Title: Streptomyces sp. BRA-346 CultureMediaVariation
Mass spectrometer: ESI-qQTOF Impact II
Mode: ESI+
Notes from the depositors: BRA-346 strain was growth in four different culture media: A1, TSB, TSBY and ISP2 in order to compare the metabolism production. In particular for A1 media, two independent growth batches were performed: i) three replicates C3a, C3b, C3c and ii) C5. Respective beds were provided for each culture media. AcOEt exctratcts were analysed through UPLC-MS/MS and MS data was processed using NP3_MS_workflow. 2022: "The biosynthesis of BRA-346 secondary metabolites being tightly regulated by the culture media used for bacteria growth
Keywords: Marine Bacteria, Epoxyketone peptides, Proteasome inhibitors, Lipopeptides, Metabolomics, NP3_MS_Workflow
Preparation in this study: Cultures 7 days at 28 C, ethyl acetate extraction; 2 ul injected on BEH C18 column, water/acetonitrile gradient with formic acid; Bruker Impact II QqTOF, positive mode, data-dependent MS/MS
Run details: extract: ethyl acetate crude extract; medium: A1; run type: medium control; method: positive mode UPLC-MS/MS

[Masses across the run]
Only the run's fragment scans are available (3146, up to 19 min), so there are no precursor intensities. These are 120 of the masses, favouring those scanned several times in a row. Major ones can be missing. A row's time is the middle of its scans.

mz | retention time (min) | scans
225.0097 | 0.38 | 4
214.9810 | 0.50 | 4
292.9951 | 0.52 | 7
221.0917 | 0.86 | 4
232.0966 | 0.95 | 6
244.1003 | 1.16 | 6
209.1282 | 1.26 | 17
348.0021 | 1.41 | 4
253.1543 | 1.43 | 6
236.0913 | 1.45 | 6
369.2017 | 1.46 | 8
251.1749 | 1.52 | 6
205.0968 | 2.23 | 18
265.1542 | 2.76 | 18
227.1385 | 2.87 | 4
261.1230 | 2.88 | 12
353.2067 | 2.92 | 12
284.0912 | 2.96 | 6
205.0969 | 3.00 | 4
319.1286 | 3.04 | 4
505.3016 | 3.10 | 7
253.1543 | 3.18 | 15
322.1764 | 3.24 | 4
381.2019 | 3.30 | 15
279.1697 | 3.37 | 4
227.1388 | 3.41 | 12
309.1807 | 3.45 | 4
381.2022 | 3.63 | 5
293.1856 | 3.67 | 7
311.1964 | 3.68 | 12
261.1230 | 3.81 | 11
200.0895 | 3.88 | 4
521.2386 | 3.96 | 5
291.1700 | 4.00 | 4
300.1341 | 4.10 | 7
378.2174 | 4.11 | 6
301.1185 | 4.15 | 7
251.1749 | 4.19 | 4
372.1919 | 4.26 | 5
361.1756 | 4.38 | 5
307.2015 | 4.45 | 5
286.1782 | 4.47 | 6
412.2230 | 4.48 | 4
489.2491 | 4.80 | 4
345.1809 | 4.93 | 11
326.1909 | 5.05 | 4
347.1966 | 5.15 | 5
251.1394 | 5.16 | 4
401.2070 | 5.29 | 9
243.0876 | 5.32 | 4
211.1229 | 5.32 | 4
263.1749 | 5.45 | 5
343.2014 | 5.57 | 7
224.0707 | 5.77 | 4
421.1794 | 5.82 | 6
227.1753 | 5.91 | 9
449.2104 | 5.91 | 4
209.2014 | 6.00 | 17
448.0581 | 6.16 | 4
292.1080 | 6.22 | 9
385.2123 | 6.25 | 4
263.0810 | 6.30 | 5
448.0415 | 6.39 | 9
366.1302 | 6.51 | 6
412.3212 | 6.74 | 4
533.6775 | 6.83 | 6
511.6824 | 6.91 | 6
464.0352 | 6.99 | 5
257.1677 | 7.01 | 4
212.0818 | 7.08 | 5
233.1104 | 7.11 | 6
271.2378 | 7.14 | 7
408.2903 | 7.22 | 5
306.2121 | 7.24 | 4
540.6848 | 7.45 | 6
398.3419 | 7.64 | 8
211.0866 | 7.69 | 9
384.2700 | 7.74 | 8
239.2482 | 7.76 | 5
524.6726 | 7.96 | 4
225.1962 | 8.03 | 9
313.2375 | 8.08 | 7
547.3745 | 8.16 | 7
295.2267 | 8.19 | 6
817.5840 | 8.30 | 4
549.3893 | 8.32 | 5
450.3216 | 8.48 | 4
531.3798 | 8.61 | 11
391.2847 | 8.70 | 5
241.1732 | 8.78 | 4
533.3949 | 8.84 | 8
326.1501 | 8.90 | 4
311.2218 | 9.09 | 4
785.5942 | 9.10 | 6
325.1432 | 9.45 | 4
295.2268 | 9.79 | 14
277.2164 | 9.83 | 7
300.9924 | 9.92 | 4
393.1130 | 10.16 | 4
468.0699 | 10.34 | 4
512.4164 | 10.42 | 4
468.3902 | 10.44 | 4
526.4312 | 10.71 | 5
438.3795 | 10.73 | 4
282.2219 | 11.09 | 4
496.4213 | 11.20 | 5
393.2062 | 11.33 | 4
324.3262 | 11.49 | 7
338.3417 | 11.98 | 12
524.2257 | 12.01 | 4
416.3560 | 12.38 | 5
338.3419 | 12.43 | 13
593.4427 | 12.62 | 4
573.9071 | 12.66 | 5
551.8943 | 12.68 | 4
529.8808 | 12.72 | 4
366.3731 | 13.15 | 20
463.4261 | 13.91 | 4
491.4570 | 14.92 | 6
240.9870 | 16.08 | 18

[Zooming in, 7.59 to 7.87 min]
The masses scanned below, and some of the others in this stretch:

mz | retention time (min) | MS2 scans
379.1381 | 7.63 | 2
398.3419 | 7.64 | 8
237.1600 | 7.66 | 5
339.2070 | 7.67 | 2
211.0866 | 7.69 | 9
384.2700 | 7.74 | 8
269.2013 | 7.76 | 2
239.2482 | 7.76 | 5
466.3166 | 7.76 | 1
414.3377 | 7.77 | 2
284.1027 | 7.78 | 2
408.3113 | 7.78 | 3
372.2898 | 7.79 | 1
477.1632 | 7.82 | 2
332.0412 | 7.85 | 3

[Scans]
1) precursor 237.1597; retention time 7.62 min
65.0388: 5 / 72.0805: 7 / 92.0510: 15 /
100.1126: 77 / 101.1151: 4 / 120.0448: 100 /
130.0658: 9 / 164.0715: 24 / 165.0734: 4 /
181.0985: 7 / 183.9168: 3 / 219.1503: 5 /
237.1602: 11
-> [M+H]+, C13H20N2O2, CCN(CC)CCOC(=O)c1ccc(N)cc1, Procaine [level 2]. Class: Benzenoids / Benzene and substituted derivatives.
Peaks: 237.1602 = C13H21N2O2+ precursor; 164.0715 = C9H10NO2+ (*CCOC(=O)c1ccc(N)cc1); 120.0448 = C7H6NO+ (*C(=O)c1ccc(N)cc1); 100.1126 = C6H14N+ (C7H7NO2 lost); 72.0805 = C4H10N+ (*N(CC)CC); 65.0388 = C5H5+ (C8H16N2O2 lost)

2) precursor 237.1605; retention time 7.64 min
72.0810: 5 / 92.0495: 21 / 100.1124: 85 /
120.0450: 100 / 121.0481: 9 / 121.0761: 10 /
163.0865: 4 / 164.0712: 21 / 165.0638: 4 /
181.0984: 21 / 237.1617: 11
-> [M+H]+, C13H20N2O2, CCN(CC)CCOC(=O)c1ccc(N)cc1, Procaine [level 2]. Class: Benzenoids / Benzene and substituted derivatives.
Peaks: 237.1617 = C13H21N2O2+ precursor; 164.0712 = C9H10NO2+ (*CCOC(=O)c1ccc(N)cc1); 120.0450 = C7H6NO+ (*C(=O)c1ccc(N)cc1); 100.1124 = C6H14N+ (C7H7NO2 lost); 92.0495 = C6H6N+ (C7H15NO2 lost); 72.0810 = C4H10N+ (*N(CC)CC)

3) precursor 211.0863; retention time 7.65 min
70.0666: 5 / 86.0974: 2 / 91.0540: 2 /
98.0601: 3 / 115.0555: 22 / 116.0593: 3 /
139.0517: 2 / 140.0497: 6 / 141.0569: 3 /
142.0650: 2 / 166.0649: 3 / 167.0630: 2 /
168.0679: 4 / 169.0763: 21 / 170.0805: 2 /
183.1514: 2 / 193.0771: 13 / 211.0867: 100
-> [M+H]+ of C13H10N2O; a weak lead is 1-acetyl beta carboline, CC(=O)c1nccc2c1[nH]c1ccccc12 or something close to it.
Chance of each structure for C13H10N2O [M+H]+: 1-acetyl beta carboline, CC(=O)c1nccc2c1[nH]c1ccccc12 (0.47); 1-(1H-perimidin-2-yl)ethanone, CC(=O)C1=Nc2cccc3cccc(c23)N1 (0.06); 1-(9H-pyrido[3,4-b]indol-4-yl)ethanone, CC(=O)c1cncc2[nH]c3ccccc3c12 (0.03); none of these (0.44)
Peaks: 211.0867 = C13H11N2O+ precursor; 193.0771 = C13H9N2+ (H2O lost); 169.0763 = C11H9N2+ (C2H2O lost); 168.0679 = C11H8N2+•; 166.0649 = C12H8N+ (CH3NO lost); 142.0650 = C10H8N+ (C3H3NO lost); 141.0569 = C10H7N+•; 140.0497 = C10H6N+ (C3H5NO lost); 115.0555 = C9H7+ (C4H4N2O lost); 91.0540 = C7H7+ (C6H4N2O lost)

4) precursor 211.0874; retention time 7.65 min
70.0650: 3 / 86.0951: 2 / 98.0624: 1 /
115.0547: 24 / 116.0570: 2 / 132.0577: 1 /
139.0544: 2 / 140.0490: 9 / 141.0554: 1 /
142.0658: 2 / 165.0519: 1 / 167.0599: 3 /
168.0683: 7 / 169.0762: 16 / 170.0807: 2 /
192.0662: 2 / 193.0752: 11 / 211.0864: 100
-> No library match. No formula scored well. Fragments with one fitting formula: 142.0658 C10H8N+, 115.0547 C9H7+, 70.0650 C4H8N+.

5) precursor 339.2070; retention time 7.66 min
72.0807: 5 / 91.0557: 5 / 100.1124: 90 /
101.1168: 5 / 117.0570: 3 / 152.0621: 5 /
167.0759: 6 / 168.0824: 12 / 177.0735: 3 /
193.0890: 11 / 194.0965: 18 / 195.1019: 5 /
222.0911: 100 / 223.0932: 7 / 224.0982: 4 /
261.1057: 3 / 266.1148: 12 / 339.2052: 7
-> Likely formula C21H26N2O2 ([M+H]+, ion C21H27N2O2+).
Chance of each structure for C21H26N2O2 [M+H]+: 2-(diethylamino)ethyl 9-ethylcarbazole-3-carboxylate, CCN(CC)CCOC(=O)c1ccc2c(c1)c1ccccc1n2CC (0.21); none of these (0.79)
Peaks: 339.2052 = C21H27N2O2+ precursor; 222.0911 = C15H12NO+ (C6H15NO lost); 194.0965 = C14H12N+ (C7H15NO2 lost); 193.0890 = C14H11N+•; 168.0824 = C12H10N+ (C9H17NO2 lost); 100.1124 = C6H14N+; 72.0807 = C4H10N+

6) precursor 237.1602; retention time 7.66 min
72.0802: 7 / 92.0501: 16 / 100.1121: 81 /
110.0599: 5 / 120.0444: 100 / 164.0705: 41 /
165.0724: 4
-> [M+H]+ of Procaine (C13H20N2O2); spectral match. CCN(CC)CCOC(=O)c1ccc(N)cc1. (Benzene and substituted derivatives).
Peaks: 164.0705 = C9H10NO2+ (*CCOC(=O)c1ccc(N)cc1); 120.0444 = C7H6NO+ (*C(=O)c1ccc(N)cc1); 110.0599 = C6H8NO+ (C7H13NO lost); 100.1121 = C6H14N+ (C7H7NO2 lost); 92.0501 = C6H6N+ (C7H15NO2 lost); 72.0802 = C4H10N+ (*N(CC)CC)

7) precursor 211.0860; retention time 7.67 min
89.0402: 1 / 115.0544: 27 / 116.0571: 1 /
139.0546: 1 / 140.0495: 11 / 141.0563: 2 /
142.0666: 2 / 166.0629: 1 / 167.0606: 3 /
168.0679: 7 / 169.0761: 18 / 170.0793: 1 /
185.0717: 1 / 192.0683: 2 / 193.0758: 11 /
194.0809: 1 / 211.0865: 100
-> [M+H]+ of C13H10N2O; a weak lead is 1-acetyl beta carboline, CC(=O)c1nccc2c1[nH]c1ccccc12 or something close to it.
Chance of each structure for C13H10N2O [M+H]+: 1-acetyl beta carboline, CC(=O)c1nccc2c1[nH]c1ccccc12 (0.48); 1-(1H-perimidin-2-yl)ethanone, CC(=O)C1=Nc2cccc3cccc(c23)N1 (0.06); 1-(9H-pyrido[3,4-b]indol-4-yl)ethanone, CC(=O)c1cncc2[nH]c3ccccc3c12 (0.03); none of these (0.43)
Peaks: 211.0865 = C13H11N2O+ precursor; 193.0758 = C13H9N2+ (H2O lost); 169.0761 = C11H9N2+ (C2H2O lost); 168.0679 = C11H8N2+•; 167.0606 = C11H7N2+ (C2H4O lost); 142.0666 = C10H8N+ (C3H3NO lost); 140.0495 = C10H6N+ (C3H5NO lost); 139.0546 = C11H7+ (C2H4N2O lost); 115.0544 = C9H7+ (C4H4N2O lost)

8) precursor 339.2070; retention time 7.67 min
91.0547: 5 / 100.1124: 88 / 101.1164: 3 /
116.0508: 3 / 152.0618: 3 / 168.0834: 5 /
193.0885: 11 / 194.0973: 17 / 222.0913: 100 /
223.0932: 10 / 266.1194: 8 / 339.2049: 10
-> Likely formula C21H26N2O2 ([M+H]+, ion C21H27N2O2+).
Chance of each structure for C21H26N2O2 [M+H]+: 2-(diethylamino)ethyl 9-ethylcarbazole-3-carboxylate, CCN(CC)CCOC(=O)c1ccc2c(c1)c1ccccc1n2CC (0.21); none of these (0.79)
Peaks: 339.2049 = C21H27N2O2+ precursor; 266.1194 = C17H16NO2+ (C4H11N lost); 222.0913 = C15H12NO+ (C6H15NO lost); 194.0973 = C14H12N+ (C7H15NO2 lost); 193.0885 = C14H11N+•; 100.1124 = C6H14N+; 91.0547 = C7H7+

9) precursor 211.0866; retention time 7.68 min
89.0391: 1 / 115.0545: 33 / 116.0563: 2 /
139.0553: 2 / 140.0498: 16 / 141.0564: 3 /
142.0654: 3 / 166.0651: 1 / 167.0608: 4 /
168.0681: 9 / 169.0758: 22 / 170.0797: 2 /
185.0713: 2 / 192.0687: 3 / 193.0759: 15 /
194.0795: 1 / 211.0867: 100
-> [M+H]+ of C13H10N2O; a weak lead is 1-acetyl beta carboline, CC(=O)c1nccc2c1[nH]c1ccccc12 or something close to it.
Chance of each structure for C13H10N2O [M+H]+: 1-acetyl beta carboline, CC(=O)c1nccc2c1[nH]c1ccccc12 (0.48); 1-(1H-perimidin-2-yl)ethanone, CC(=O)C1=Nc2cccc3cccc(c23)N1 (0.06); 1-(9H-pyrido[3,4-b]indol-4-yl)ethanone, CC(=O)c1cncc2[nH]c3ccccc3c12 (0.03); none of these (0.43)
Peaks: 211.0867 = C13H11N2O+ precursor; 193.0759 = C13H9N2+ (H2O lost); 185.0713 = C11H9N2O+ (C2H2 lost); 169.0758 = C11H9N2+ (C2H2O lost); 168.0681 = C11H8N2+•; 167.0608 = C11H7N2+ (C2H4O lost); 166.0651 = C12H8N+ (CH3NO lost); 142.0654 = C10H8N+ (C3H3NO lost); 140.0498 = C10H6N+ (C3H5NO lost); 139.0553 = C11H7+ (C2H4N2O lost); 115.0545 = C9H7+ (C4H4N2O lost)

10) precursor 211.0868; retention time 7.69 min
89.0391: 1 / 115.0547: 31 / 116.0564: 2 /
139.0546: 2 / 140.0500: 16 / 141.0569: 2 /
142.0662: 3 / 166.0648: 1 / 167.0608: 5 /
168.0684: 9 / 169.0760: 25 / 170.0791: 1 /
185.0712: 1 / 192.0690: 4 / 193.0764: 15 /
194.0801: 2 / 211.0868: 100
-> [M+H]+ of C13H10N2O; a weak lead is 1-acetyl beta carboline, CC(=O)c1nccc2c1[nH]c1ccccc12 or something close to it.
Chance of each structure for C13H10N2O [M+H]+: 1-acetyl beta carboline, CC(=O)c1nccc2c1[nH]c1ccccc12 (0.48); 1-(1H-perimidin-2-yl)ethanone, CC(=O)C1=Nc2cccc3cccc(c23)N1 (0.06); 1-(9H-pyrido[3,4-b]indol-4-yl)ethanone, CC(=O)c1cncc2[nH]c3ccccc3c12 (0.03); none of these (0.43)
Peaks: 211.0868 = C13H11N2O+ precursor; 193.0764 = C13H9N2+ (H2O lost); 192.0690 = C13H8N2+•; 185.0712 = C11H9N2O+ (C2H2 lost); 169.0760 = C11H9N2+ (C2H2O lost); 168.0684 = C11H8N2+•; 167.0608 = C11H7N2+ (C2H4O lost); 166.0648 = C12H8N+ (CH3NO lost); 142.0662 = C10H8N+ (C3H3NO lost); 140.0500 = C10H6N+ (C3H5NO lost); 139.0546 = C11H7+ (C2H4N2O lost); 115.0547 = C9H7+ (C4H4N2O lost)

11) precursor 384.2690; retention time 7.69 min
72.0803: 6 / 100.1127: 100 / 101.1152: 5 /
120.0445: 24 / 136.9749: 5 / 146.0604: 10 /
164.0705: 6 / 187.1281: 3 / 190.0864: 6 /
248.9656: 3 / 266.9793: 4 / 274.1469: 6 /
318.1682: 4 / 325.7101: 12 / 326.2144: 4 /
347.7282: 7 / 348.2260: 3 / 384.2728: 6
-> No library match. No formula scored well. Fragments with one fitting formula: 100.1127 C6H14N+, 72.0803 C4H10N+.

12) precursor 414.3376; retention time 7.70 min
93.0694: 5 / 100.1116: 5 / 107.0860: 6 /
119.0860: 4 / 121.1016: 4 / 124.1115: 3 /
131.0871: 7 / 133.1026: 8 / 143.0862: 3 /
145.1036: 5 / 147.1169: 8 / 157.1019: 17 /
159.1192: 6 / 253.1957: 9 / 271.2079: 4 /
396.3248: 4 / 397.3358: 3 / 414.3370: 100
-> C27H43NO2, [M+H]+: Solasodine or an isomer (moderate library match). CC1CCC2(NC1)OC1CC3C4CC=C5CC(O)CCC5(C)C4CCC3(C)C1C2C. Belongs to Steroids and steroid derivatives.
Peaks: 414.3370 = C27H44NO2+ precursor; 271.2079 = C19H27O+ (C8H17NO lost); 253.1957 = C19H25+ (C8H19NO2 lost); 157.1019 = C12H13+; 147.1169 = C11H15+; 143.0862 = C11H11+; 133.1026 = C10H13+; 124.1115 = C8H14N+; 121.1016 = C9H13+; 119.0860 = C9H11+; 107.0860 = C8H11+; 93.0694 = C7H9+

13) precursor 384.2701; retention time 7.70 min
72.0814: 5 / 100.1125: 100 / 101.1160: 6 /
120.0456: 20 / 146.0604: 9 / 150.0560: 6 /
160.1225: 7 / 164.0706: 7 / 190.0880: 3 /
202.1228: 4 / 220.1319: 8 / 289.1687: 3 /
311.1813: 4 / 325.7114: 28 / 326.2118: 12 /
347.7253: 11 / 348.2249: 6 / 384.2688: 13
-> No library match. No formula scored well. Fragments with one fitting formula: 100.1125 C6H14N+, 72.0814 C4H10N+.

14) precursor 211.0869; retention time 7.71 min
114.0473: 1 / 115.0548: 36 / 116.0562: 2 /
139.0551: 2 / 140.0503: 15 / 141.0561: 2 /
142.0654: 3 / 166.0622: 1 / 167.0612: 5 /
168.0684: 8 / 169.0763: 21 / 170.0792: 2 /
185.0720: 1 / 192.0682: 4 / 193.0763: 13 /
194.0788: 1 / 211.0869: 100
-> [M+H]+ of C13H10N2O; a weak lead is 1-acetyl beta carboline, CC(=O)c1nccc2c1[nH]c1ccccc12 or something close to it.
Chance of each structure for C13H10N2O [M+H]+: 1-acetyl beta carboline, CC(=O)c1nccc2c1[nH]c1ccccc12 (0.48); 1-(1H-perimidin-2-yl)ethanone, CC(=O)C1=Nc2cccc3cccc(c23)N1 (0.06); 1-(9H-pyrido[3,4-b]indol-4-yl)ethanone, CC(=O)c1cncc2[nH]c3ccccc3c12 (0.03); none of these (0.43)
Peaks: 211.0869 = C13H11N2O+ precursor; 193.0763 = C13H9N2+ (H2O lost); 192.0682 = C13H8N2+•; 169.0763 = C11H9N2+ (C2H2O lost); 168.0684 = C11H8N2+•; 167.0612 = C11H7N2+ (C2H4O lost); 142.0654 = C10H8N+ (C3H3NO lost); 140.0503 = C10H6N+ (C3H5NO lost); 139.0551 = C11H7+ (C2H4N2O lost); 115.0548 = C9H7+ (C4H4N2O lost)

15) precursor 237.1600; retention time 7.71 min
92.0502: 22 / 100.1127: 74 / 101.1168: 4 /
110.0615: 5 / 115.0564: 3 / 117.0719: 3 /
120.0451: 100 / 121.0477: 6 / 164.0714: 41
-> [M+H]+, C13H20N2O2, CCN(CC)CCOC(=O)c1ccc(N)cc1, Procaine [level 2] Stereochemistry is not determined. (Benzene and substituted derivatives).
Peaks: 164.0714 = C9H10NO2+ (*CCOC(=O)c1ccc(N)cc1); 120.0451 = C7H6NO+ (*C(=O)c1ccc(N)cc1); 100.1127 = C6H14N+ (C7H7NO2 lost); 92.0502 = C6H6N+ (C7H15NO2 lost)

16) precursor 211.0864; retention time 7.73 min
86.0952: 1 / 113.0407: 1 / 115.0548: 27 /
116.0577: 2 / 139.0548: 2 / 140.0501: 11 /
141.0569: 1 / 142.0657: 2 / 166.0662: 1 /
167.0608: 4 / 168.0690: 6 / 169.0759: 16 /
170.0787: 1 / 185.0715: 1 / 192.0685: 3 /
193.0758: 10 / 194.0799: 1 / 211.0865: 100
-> [M+H]+ of C13H10N2O; a weak lead is 1-acetyl beta carboline, CC(=O)c1nccc2c1[nH]c1ccccc12 or something close to it.
Chance of each structure for C13H10N2O [M+H]+: 1-acetyl beta carboline, CC(=O)c1nccc2c1[nH]c1ccccc12 (0.48); 1-(1H-perimidin-2-yl)ethanone, CC(=O)C1=Nc2cccc3cccc(c23)N1 (0.06); 1-(9H-pyrido[3,4-b]indol-4-yl)ethanone, CC(=O)c1cncc2[nH]c3ccccc3c12 (0.03); none of these (0.43)
Peaks: 211.0865 = C13H11N2O+ precursor; 193.0758 = C13H9N2+ (H2O lost); 185.0715 = C11H9N2O+ (C2H2 lost); 169.0759 = C11H9N2+ (C2H2O lost); 168.0690 = C11H8N2+•; 167.0608 = C11H7N2+ (C2H4O lost); 142.0657 = C10H8N+ (C3H3NO lost); 140.0501 = C10H6N+ (C3H5NO lost); 139.0548 = C11H7+ (C2H4N2O lost); 115.0548 = C9H7+ (C4H4N2O lost)

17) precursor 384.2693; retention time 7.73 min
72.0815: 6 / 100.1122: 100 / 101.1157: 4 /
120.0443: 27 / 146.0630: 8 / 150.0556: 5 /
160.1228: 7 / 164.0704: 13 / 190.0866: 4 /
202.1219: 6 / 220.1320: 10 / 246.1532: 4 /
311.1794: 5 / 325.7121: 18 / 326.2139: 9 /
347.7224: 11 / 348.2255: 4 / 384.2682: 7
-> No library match. No formula scored well. Fragments with one fitting formula: 100.1122 C6H14N+, 72.0815 C4H10N+.

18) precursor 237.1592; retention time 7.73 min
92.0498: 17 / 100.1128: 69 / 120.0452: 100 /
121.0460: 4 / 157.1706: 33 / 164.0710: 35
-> [M+H]+, C13H20N2O2, C(=O)(OCCN(CC)CC)c1ccc(N)cc1, Procaine [level 2]. Belongs to Benzene and substituted derivatives.
Peaks: 164.0710 = C9H10NO2+ (*CCOC(=O)c1ccc(N)cc1); 120.0452 = C7H6NO+ (*C(=O)c1ccc(N)cc1); 100.1128 = C6H14N+ (C7H7NO2 lost); 92.0498 = C6H6N+ (C7H15NO2 lost)

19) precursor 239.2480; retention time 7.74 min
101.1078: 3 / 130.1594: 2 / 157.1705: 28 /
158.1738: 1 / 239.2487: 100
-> Likely formula C15H30N2 ([M+H]+, ion C15H31N2+). Likely class: Organonitrogen compounds.
Chance of each structure for C15H30N2 [M+H]+: CCCCN(C=NC1CCCCC1)CCCC (in silico) (0.18); none of these (0.82)
Peaks: 239.2487 = C15H31N2+ precursor; 157.1705 = C9H21N2+ (C6H10 lost); 130.1594 = C8H20N+ (C7H11N lost); 101.1078 = C5H13N2+ (C10H18 lost)

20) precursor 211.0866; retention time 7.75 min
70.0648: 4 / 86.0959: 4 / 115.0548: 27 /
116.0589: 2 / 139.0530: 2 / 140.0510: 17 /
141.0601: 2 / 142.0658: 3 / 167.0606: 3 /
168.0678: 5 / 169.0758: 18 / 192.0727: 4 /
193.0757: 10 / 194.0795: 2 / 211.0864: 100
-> [M+H]+ of C13H10N2O; a weak lead is 1-acetyl beta carboline, CC(=O)c1nccc2c1[nH]c1ccccc12 or something close to it.
Chance of each structure for C13H10N2O [M+H]+: 1-acetyl beta carboline, CC(=O)c1nccc2c1[nH]c1ccccc12 (0.48); 1-(1H-perimidin-2-yl)ethanone, CC(=O)C1=Nc2cccc3cccc(c23)N1 (0.06); 1-(9H-pyrido[3,4-b]indol-4-yl)ethanone, CC(=O)c1cncc2[nH]c3ccccc3c12 (0.03); none of these (0.43)
Peaks: 211.0864 = C13H11N2O+ precursor; 193.0757 = C13H9N2+ (H2O lost); 169.0758 = C11H9N2+ (C2H2O lost); 167.0606 = C11H7N2+ (C2H4O lost); 142.0658 = C10H8N+ (C3H3NO lost); 115.0548 = C9H7+ (C4H4N2O lost)

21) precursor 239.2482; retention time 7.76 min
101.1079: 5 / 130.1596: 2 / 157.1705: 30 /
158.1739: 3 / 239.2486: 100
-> Likely formula C15H30N2 ([M+H]+, ion C15H31N2+). Likely class: Organonitrogen compounds.
Chance of each structure for C15H30N2 [M+H]+: CCCCN(C=NC1CCCCC1)CCCC (in silico) (0.18); none of these (0.82)
Peaks: 239.2486 = C15H31N2+ precursor; 157.1705 = C9H21N2+ (C6H10 lost); 130.1596 = C8H20N+ (C7H11N lost); 101.1079 = C5H13N2+ (C10H18 lost)

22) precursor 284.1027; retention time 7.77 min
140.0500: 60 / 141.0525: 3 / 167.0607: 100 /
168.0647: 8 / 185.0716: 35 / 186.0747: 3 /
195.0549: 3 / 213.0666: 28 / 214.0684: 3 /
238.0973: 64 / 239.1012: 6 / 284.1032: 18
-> Tentatively 2-(9H-pyrido[3,4-b]indole-3-carbonylamino)propanoic acid, CC(NC(=O)c1cc2c(cn1)[nH]c1ccccc12)C(=O)O (C15H13N3O3, [M+H]+).
Chance of each structure for C15H13N3O3 [M+H]+: 2-(9H-pyrido[3,4-b]indole-3-carbonylamino)propanoic acid, CC(NC(=O)c1cc2c(cn1)[nH]c1ccccc12)C(=O)O (0.64); CC(NC(=O)c1nccc2c1[nH]c1ccccc12)C(=O)O (in silico) (0.05); none of these (0.31)
Peaks: 284.1032 = C15H14N3O3+ precursor; 238.0973 = C14H12N3O+ (CH2O2 lost); 213.0666 = C12H9N2O2+ (C3H5NO lost); 185.0716 = C11H9N2O+ (C4H5NO2 lost); 167.0607 = C11H7N2+ (C4H7NO3 lost); 140.0500 = C10H6N+ (C5H8N2O3 lost)

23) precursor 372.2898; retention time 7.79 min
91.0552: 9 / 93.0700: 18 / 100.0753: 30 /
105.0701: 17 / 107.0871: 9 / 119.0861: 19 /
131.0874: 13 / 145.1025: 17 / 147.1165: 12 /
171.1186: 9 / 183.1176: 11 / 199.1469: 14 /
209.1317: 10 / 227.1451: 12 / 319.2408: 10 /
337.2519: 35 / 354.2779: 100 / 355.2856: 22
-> Ion formula C24H38NO2+; adduct and structure open.

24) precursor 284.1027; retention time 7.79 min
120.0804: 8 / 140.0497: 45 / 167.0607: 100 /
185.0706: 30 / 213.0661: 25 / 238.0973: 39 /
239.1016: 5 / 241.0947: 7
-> Tentatively 2-(9H-pyrido[3,4-b]indole-3-carbonylamino)propanoic acid, CC(NC(=O)c1cc2c(cn1)[nH]c1ccccc12)C(=O)O (C15H13N3O3, [M+H]+).
Chance of each structure for C15H13N3O3 [M+H]+: 2-(9H-pyrido[3,4-b]indole-3-carbonylamino)propanoic acid, CC(NC(=O)c1cc2c(cn1)[nH]c1ccccc12)C(=O)O (0.62); CC(NC(=O)c1nccc2c1[nH]c1ccccc12)C(=O)O (in silico) (0.05); none of these (0.33)
Peaks: 238.0973 = C14H12N3O+ (CH2O2 lost); 213.0661 = C12H9N2O2+ (C3H5NO lost); 185.0706 = C11H9N2O+ (C4H5NO2 lost); 167.0607 = C11H7N2+ (C4H7NO3 lost); 140.0497 = C10H6N+ (C5H8N2O3 lost); 120.0804 = C8H10N+ (C7H4N2O3 lost)

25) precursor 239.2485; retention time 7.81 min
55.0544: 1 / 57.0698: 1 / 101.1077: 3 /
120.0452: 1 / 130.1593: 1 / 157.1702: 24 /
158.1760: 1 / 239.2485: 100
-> Likely formula C15H30N2 ([M+H]+, ion C15H31N2+). Likely class: Organonitrogen compounds.
Chance of each structure for C15H30N2 [M+H]+: CCCCN(C=NC1CCCCC1)CCCC (in silico) (0.18); none of these (0.82)
Peaks: 239.2485 = C15H31N2+ precursor; 157.1702 = C9H21N2+ (C6H10 lost); 101.1077 = C5H13N2+ (C10H18 lost); 55.0544 = C4H7+ (C11H24N2 lost)

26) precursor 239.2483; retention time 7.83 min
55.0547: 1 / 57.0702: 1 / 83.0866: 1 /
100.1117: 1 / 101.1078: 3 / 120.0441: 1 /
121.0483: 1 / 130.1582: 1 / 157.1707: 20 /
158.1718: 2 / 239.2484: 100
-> Likely formula C15H30N2 ([M+H]+, ion C15H31N2+). Likely class: Organonitrogen compounds.
Chance of each structure for C15H30N2 [M+H]+: CCCCN(C=NC1CCCCC1)CCCC (in silico) (0.18); none of these (0.82)
Peaks: 239.2484 = C15H31N2+ precursor; 157.1707 = C9H21N2+ (C6H10 lost); 101.1078 = C5H13N2+ (C10H18 lost); 100.1117 = C6H14N+ (C9H17N lost); 55.0547 = C4H7+ (C11H24N2 lost)

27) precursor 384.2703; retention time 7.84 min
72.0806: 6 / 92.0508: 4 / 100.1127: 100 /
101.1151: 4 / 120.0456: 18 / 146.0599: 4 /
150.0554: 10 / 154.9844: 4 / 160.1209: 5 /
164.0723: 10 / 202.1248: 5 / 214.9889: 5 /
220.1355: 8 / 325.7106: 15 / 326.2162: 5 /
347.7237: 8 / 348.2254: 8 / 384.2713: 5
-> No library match. No formula scored well. Fragments with one fitting formula: 100.1127 C6H14N+, 72.0806 C4H10N+.

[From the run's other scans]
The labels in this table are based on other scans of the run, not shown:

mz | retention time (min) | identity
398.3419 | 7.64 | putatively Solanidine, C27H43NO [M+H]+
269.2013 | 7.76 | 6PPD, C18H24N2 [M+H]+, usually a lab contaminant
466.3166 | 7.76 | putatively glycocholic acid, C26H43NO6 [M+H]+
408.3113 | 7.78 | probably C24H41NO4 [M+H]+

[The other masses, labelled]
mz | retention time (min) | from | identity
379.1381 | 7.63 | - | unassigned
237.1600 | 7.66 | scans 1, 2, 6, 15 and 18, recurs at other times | putatively Procaine, C13H20N2O2 [M+H]+ (perhaps background, or a peak's tail)
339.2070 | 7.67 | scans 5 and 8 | probably C21H26N2O2 [M+H]+
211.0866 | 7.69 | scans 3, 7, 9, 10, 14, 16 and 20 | tentatively 1-acetyl beta carboline or an isomer, C13H10N2O [M+H]+
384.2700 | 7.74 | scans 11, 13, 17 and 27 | unassigned
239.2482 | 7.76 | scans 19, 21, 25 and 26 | probably C15H30N2 [M+H]+
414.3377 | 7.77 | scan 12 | tentatively Solasodine or an isomer, C27H43NO2 [M+H]+
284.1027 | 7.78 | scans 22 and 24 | tentatively 2-(9H-pyrido[3,4-b]indole-3-carbonylamino)propanoic acid, C15H13N3O3 [M+H]+
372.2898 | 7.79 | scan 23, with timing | probably [M+H-2H2O]+ of the molecule that gives 408.3113 (C24H41NO4)
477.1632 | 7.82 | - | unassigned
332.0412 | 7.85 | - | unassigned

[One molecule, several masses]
- At 7.78 min, 2 masses probably come from one molecule, C24H41NO4: 408.3113 [M+H]+ and 372.2898 [M+H-2H2O]+.